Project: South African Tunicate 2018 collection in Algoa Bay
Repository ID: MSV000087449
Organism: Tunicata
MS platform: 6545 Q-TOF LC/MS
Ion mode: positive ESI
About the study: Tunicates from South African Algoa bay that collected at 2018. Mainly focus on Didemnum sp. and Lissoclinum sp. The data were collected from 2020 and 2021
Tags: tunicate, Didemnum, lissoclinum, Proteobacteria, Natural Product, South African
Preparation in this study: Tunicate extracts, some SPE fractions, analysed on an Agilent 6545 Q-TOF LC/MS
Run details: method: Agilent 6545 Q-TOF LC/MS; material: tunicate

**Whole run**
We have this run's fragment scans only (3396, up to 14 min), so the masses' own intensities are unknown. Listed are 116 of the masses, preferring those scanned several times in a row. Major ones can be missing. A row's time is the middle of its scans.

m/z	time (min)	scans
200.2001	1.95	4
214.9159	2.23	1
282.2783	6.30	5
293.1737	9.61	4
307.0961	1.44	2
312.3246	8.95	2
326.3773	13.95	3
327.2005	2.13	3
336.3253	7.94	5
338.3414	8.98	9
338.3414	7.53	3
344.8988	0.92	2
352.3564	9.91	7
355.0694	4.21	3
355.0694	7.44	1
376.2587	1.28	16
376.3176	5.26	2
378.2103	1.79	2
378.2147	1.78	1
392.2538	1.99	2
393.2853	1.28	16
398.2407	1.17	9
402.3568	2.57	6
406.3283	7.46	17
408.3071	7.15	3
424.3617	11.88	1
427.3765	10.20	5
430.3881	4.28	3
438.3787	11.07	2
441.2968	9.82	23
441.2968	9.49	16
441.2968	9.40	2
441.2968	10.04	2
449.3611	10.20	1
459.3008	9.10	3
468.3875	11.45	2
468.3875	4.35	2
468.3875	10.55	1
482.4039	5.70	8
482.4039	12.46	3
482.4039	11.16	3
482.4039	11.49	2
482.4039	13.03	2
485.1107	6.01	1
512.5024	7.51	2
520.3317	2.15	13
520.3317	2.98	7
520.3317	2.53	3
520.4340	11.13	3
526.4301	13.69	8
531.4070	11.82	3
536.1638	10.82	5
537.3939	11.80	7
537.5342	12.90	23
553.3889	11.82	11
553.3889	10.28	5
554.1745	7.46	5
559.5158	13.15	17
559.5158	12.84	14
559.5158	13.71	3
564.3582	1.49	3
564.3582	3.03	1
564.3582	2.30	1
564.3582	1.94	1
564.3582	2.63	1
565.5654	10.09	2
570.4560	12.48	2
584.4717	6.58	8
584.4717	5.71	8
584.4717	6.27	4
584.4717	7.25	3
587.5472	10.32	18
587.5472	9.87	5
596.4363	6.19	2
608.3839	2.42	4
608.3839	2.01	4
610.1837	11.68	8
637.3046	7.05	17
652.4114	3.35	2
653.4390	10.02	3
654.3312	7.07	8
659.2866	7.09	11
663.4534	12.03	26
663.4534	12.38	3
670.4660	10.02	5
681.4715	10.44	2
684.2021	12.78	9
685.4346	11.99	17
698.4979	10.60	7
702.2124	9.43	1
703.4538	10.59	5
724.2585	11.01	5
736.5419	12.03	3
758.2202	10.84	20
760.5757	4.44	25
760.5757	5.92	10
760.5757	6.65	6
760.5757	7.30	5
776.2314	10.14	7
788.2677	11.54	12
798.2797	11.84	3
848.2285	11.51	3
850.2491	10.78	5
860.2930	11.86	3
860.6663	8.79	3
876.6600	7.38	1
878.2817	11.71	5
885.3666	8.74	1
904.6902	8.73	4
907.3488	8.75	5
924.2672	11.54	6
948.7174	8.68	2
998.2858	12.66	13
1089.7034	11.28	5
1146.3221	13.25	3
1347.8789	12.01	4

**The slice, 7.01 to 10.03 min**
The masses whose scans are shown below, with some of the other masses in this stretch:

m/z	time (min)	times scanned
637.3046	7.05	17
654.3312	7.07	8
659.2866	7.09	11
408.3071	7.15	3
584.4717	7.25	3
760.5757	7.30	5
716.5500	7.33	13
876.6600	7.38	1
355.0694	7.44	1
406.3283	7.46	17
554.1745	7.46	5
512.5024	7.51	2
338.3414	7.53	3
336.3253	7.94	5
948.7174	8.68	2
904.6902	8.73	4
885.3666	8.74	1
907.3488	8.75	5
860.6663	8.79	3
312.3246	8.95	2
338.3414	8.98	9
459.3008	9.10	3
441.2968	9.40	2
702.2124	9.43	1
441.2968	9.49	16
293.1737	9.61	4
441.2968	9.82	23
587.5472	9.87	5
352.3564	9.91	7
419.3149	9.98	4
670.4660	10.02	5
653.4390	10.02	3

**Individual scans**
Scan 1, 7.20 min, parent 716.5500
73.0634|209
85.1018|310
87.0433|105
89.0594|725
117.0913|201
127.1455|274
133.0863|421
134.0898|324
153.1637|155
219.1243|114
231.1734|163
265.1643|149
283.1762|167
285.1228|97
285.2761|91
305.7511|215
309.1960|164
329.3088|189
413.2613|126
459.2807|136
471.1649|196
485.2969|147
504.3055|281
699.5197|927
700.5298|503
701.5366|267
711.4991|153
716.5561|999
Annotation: Ion formula probably C36H78NO12+. This scan alone may not settle the call.

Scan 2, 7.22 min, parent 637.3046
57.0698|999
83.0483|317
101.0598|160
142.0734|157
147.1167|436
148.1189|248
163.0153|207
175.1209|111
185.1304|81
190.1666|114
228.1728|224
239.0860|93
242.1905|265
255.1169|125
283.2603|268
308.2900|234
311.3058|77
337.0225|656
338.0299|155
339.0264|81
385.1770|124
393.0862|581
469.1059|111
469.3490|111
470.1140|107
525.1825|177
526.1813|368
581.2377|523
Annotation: Tentatively Neomycin, NCC1OC(OC2C(CO)OC(OC3C(O)C(N)CC(N)C3OC3OC(CN)C(O)C(O)C3N)C2O)C(N)C(O)C1O or a related isomer (C23H46N6O13, [M+Na]+). (p = 0.62). Class: Organooxygen compounds.
Assigned peaks: 581.2377 C19H38N6NaO13+ loss of C4H8; 311.3058 C19H39N2O+; 283.2603 C14H31N6+; 242.1905 C17H24N+; 228.1728 C14H23NNa+; 190.1666 C7H20N5O+; 175.1209 C9H16N2Na+; 147.1167 C11H15+; 101.0598 C5H9O2+; 83.0483 C5H7O+; 57.0698 C4H9+

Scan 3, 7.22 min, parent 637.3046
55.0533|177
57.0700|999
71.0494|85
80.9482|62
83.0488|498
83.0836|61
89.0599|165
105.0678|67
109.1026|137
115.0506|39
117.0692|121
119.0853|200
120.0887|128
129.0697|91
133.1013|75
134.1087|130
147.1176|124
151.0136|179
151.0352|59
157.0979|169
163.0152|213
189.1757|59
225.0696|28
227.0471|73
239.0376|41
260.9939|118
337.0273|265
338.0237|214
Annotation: Tentatively Neomycin, NCC1OC(OC2C(CO)OC(OC3C(O)C(N)CC(N)C3OC3OC(CN)C(O)C(O)C3N)C2O)C(N)C(O)C1O or a related isomer (C23H46N6O13, [M+Na]+). (p = 0.56). Class: Organooxygen compounds.
Assigned peaks: 151.0352 C3H7N2O5+; 147.1176 C11H15+; 134.1087 C10H14+•; 133.1013 C10H13+; 129.0697 C10H9+; 119.0853 C9H11+; 117.0692 C9H9+; 89.0599 C4H9O2+; 83.0488 C5H7O+; 71.0494 C4H7O+; 57.0700 C4H9+; 55.0533 C4H7+

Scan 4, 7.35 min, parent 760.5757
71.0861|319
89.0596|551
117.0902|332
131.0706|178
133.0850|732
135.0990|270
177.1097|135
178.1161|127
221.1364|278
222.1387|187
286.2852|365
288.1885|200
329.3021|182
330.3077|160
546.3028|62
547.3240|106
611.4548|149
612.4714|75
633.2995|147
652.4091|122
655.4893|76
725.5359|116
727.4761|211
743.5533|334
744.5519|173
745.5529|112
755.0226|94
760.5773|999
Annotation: C38H82NO13+; most likely C38H78O13 as [M+NH4]+. No structure assigned. (p = 0.88). Class: Organooxygen compounds. This scan alone may not settle the call.
Ranked candidates for C38H78O13 [M+NH4]+: CCCCCCCCCCCCCCOCCOCCOCCOCCOCCOCCOCCOCCOCCOCCOCCOCCO: 0.38; CCCCCCCCCCCCOCCOCCOCCOCCOCCOCCOCCOCCOCCOCCOCCOCCOCC: 0.03; none of these: 0.59
Assigned peaks: 760.5773 C38H82NO13+ precursor; 743.5533 C38H79O13+ loss of NH3; 288.1885 C22H24+•; 133.0850 C6H13O3+; 131.0706 C6H11O3+; 117.0902 C6H13O2+; 89.0596 C4H9O2+; 71.0861 C5H11+

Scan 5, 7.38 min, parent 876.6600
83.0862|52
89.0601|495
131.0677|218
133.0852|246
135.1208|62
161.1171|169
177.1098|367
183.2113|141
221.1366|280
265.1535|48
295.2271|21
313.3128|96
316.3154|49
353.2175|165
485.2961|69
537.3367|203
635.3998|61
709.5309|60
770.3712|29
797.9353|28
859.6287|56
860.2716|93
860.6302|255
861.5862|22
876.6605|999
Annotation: Fragments with one fitting formula: 89.0601 C4H9O2+, 83.0862 C6H11+.

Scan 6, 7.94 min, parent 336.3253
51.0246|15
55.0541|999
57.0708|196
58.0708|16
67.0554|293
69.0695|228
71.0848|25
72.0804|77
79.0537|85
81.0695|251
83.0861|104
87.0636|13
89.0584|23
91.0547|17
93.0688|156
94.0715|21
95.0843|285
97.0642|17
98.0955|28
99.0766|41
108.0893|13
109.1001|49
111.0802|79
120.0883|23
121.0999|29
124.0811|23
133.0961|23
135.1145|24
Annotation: The ion is C22H42NO+. (p = 0.94).
Assigned peaks: 111.0802 C7H11O+; 109.1001 C8H13+; 83.0861 C6H11+; 81.0695 C6H9+; 79.0537 C6H7+; 72.0804 C4H10N+; 69.0695 C5H9+; 57.0708 C4H9+; 55.0541 C4H7+

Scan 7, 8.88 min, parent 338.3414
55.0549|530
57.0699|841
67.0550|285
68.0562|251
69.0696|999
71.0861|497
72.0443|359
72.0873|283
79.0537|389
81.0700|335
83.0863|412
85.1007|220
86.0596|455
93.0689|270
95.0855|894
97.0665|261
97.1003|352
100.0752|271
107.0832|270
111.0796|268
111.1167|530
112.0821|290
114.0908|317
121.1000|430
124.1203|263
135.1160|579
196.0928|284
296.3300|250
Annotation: C22H43NO, [M+H]+: FA 22:1 amide or an isomer (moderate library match). Compound class: fatty acid amide.
Assigned peaks: 296.3300 C20H42N+ loss of C2H2O; 135.1160 C10H15+; 114.0908 C6H12NO+; 111.1167 C8H15+; 111.0796 C7H11O+; 100.0752 C5H10NO+; 97.1003 C7H13+; 95.0855 C7H11+; 93.0689 C7H9+; 86.0596 C4H8NO+; 85.1007 C6H13+; 83.0863 C6H11+; 81.0700 C6H9+; 71.0861 C5H11+; 69.0696 C5H9+; 67.0550 C5H7+; 57.0699 C4H9+; 55.0549 C4H7+

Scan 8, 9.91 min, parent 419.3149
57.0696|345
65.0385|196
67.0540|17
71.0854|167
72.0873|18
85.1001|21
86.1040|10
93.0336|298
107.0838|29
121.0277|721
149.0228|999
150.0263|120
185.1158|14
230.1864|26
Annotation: Diisononyl phthalate, C26H42O4, [M+H]+, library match (level 2). SMILES CC(C)CCCCCCOC(=O)c1ccccc1C(=O)OCCCCCCC(C)C Isomers are not excluded. Class: Benzenoids / Benzene and substituted derivatives.
Assigned peaks: 149.0228 C8H5O3+; 121.0277 C7H5O2+; 93.0336 C6H5O+; 71.0854 C5H11+; 65.0385 C5H5+; 57.0696 C4H9+

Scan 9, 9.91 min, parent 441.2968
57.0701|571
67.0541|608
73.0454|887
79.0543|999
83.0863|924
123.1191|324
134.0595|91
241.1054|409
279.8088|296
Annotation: Tentatively Diisononyl phthalate, CC(C)CCCCCCOC(=O)c1ccccc1C(=O)OCCCCCCC(C)C or a related isomer (C26H42O4, [M+Na]+). (p = 0.56). Class: Benzene and substituted derivatives. Another ion of the same compound would help confirm this.
Assigned peaks: 83.0863 C6H11+; 79.0543 C6H7+; 67.0541 C5H7+; 57.0701 C4H9+

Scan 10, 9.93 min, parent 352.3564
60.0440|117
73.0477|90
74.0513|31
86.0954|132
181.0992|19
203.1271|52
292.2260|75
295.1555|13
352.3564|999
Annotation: The ion is C23H46NO+. This scan alone may not settle the call.

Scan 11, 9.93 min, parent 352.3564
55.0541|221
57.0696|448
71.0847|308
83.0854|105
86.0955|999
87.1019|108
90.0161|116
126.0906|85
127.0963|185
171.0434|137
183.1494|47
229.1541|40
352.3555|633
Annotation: Ion formula probably C23H46NO+. (p = 0.57).
Assigned peaks: 352.3555 C23H46NO+ precursor; 126.0906 C7H12NO+; 86.0955 C5H12N+; 83.0854 C6H11+; 71.0847 C5H11+; 57.0696 C4H9+; 55.0541 C4H7+

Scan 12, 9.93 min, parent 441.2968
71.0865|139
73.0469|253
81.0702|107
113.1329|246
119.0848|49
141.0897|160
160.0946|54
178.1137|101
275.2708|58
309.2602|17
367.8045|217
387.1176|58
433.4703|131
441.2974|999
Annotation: The ion is C26H42NaO4+. Another ion of the same compound would help confirm this.

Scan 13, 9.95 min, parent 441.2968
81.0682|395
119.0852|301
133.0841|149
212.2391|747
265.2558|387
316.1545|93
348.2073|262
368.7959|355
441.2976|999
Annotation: Ion formula probably C26H42NaO4+.

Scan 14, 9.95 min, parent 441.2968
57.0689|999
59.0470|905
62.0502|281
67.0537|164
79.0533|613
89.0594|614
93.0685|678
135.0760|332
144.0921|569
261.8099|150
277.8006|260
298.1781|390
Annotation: The ion is C26H42NaO4+. Another ion of the same compound would help confirm this.

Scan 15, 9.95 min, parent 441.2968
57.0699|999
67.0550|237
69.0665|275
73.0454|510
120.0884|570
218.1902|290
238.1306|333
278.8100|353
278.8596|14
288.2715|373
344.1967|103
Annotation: The ion is C26H42NaO4+. Another ion of the same compound would help confirm this. Much of the strong signal is not assigned to this ion.

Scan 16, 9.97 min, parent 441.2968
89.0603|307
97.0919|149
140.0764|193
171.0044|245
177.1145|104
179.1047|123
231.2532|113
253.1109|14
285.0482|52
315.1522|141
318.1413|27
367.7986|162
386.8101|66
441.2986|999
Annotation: The ion is C26H42NaO4+. Another ion of the same compound would help confirm this.

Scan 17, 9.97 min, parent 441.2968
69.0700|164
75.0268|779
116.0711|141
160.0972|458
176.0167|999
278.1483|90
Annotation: The ion is C26H42NaO4+. Another ion of the same compound would help confirm this. Much of the strong signal is not assigned to this ion.

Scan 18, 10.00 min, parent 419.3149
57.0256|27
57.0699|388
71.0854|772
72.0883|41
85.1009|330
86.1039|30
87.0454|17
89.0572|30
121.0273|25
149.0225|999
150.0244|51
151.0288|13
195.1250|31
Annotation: Ranked ion formulas (unconfirmed): C26H43O4+, score 0.80. If right, neutral C26H42O4, [M+H]+. If C26H43O4+: fragments: 149.0225 C8H5O3+, 85.1009 C6H13+, 71.0854 C5H11+, 57.0699 C4H9+. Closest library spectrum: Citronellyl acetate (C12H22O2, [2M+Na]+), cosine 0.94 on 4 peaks; too weak to name it.

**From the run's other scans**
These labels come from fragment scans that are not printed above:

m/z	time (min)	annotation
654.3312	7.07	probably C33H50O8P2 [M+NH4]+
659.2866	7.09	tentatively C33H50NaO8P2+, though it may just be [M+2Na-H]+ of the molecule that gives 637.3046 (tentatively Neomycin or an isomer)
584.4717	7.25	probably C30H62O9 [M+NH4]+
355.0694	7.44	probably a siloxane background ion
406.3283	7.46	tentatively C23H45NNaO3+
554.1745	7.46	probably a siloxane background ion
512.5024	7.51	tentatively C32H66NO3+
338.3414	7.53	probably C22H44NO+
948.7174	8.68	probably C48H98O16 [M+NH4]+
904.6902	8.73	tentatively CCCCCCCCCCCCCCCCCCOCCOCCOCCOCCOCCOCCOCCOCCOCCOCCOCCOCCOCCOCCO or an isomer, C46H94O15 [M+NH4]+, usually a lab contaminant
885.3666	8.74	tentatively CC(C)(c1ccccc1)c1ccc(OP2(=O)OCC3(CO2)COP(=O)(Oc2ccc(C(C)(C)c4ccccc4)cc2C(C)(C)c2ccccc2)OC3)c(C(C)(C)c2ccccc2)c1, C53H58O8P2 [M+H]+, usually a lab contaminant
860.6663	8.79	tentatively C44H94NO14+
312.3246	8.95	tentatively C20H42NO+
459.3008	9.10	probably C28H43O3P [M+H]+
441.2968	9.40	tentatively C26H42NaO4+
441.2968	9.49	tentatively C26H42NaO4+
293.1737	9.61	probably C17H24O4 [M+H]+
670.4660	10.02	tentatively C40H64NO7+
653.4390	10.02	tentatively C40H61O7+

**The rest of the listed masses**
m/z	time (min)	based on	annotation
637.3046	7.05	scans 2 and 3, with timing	tentatively Neomycin or an isomer, C23H46N6O13 [M+Na]+, though it may just be [M+H]+ of the molecule that gives 654.3312 (C33H50O8P2)
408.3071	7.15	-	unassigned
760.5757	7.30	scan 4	probably C38H78O13 [M+NH4]+
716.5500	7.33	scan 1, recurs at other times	tentatively C36H78NO12+ (perhaps background, or a peak's tail)
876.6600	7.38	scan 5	unassigned
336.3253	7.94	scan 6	C22H42NO+
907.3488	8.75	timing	probably [M+Na]+ of the molecule that gives 885.3666 (C53H58O8P2), usually a lab contaminant
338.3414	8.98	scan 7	tentatively FA 22:1 amide or an isomer, C22H43NO [M+H]+, usually a lab contaminant
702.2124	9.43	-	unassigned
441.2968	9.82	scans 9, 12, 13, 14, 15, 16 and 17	tentatively Diisononyl phthalate or an isomer, C26H42O4 [M+Na]+, usually a lab contaminant
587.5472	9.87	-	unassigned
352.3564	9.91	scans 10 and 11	probably C23H46NO+
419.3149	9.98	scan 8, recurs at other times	putatively Diisononyl phthalate or an isomer, C26H42O4 [M+H]+, usually a lab contaminant (perhaps background, or a peak's tail)

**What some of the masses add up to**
- At 8.74 min, 2 masses probably come from one molecule, tentatively CC(C)(c1ccccc1)c1ccc(OP2(=O)OCC3(CO2)COP(=O)(Oc2ccc(C(C)(C)c4ccccc4)cc2C(C)(C)c2ccccc2)OC3)c(C(C)(C)c2ccccc2)c1 (C53H58O8P2), usually a lab contaminant: 885.3666 [M+H]+ and 907.3488 [M+Na]+.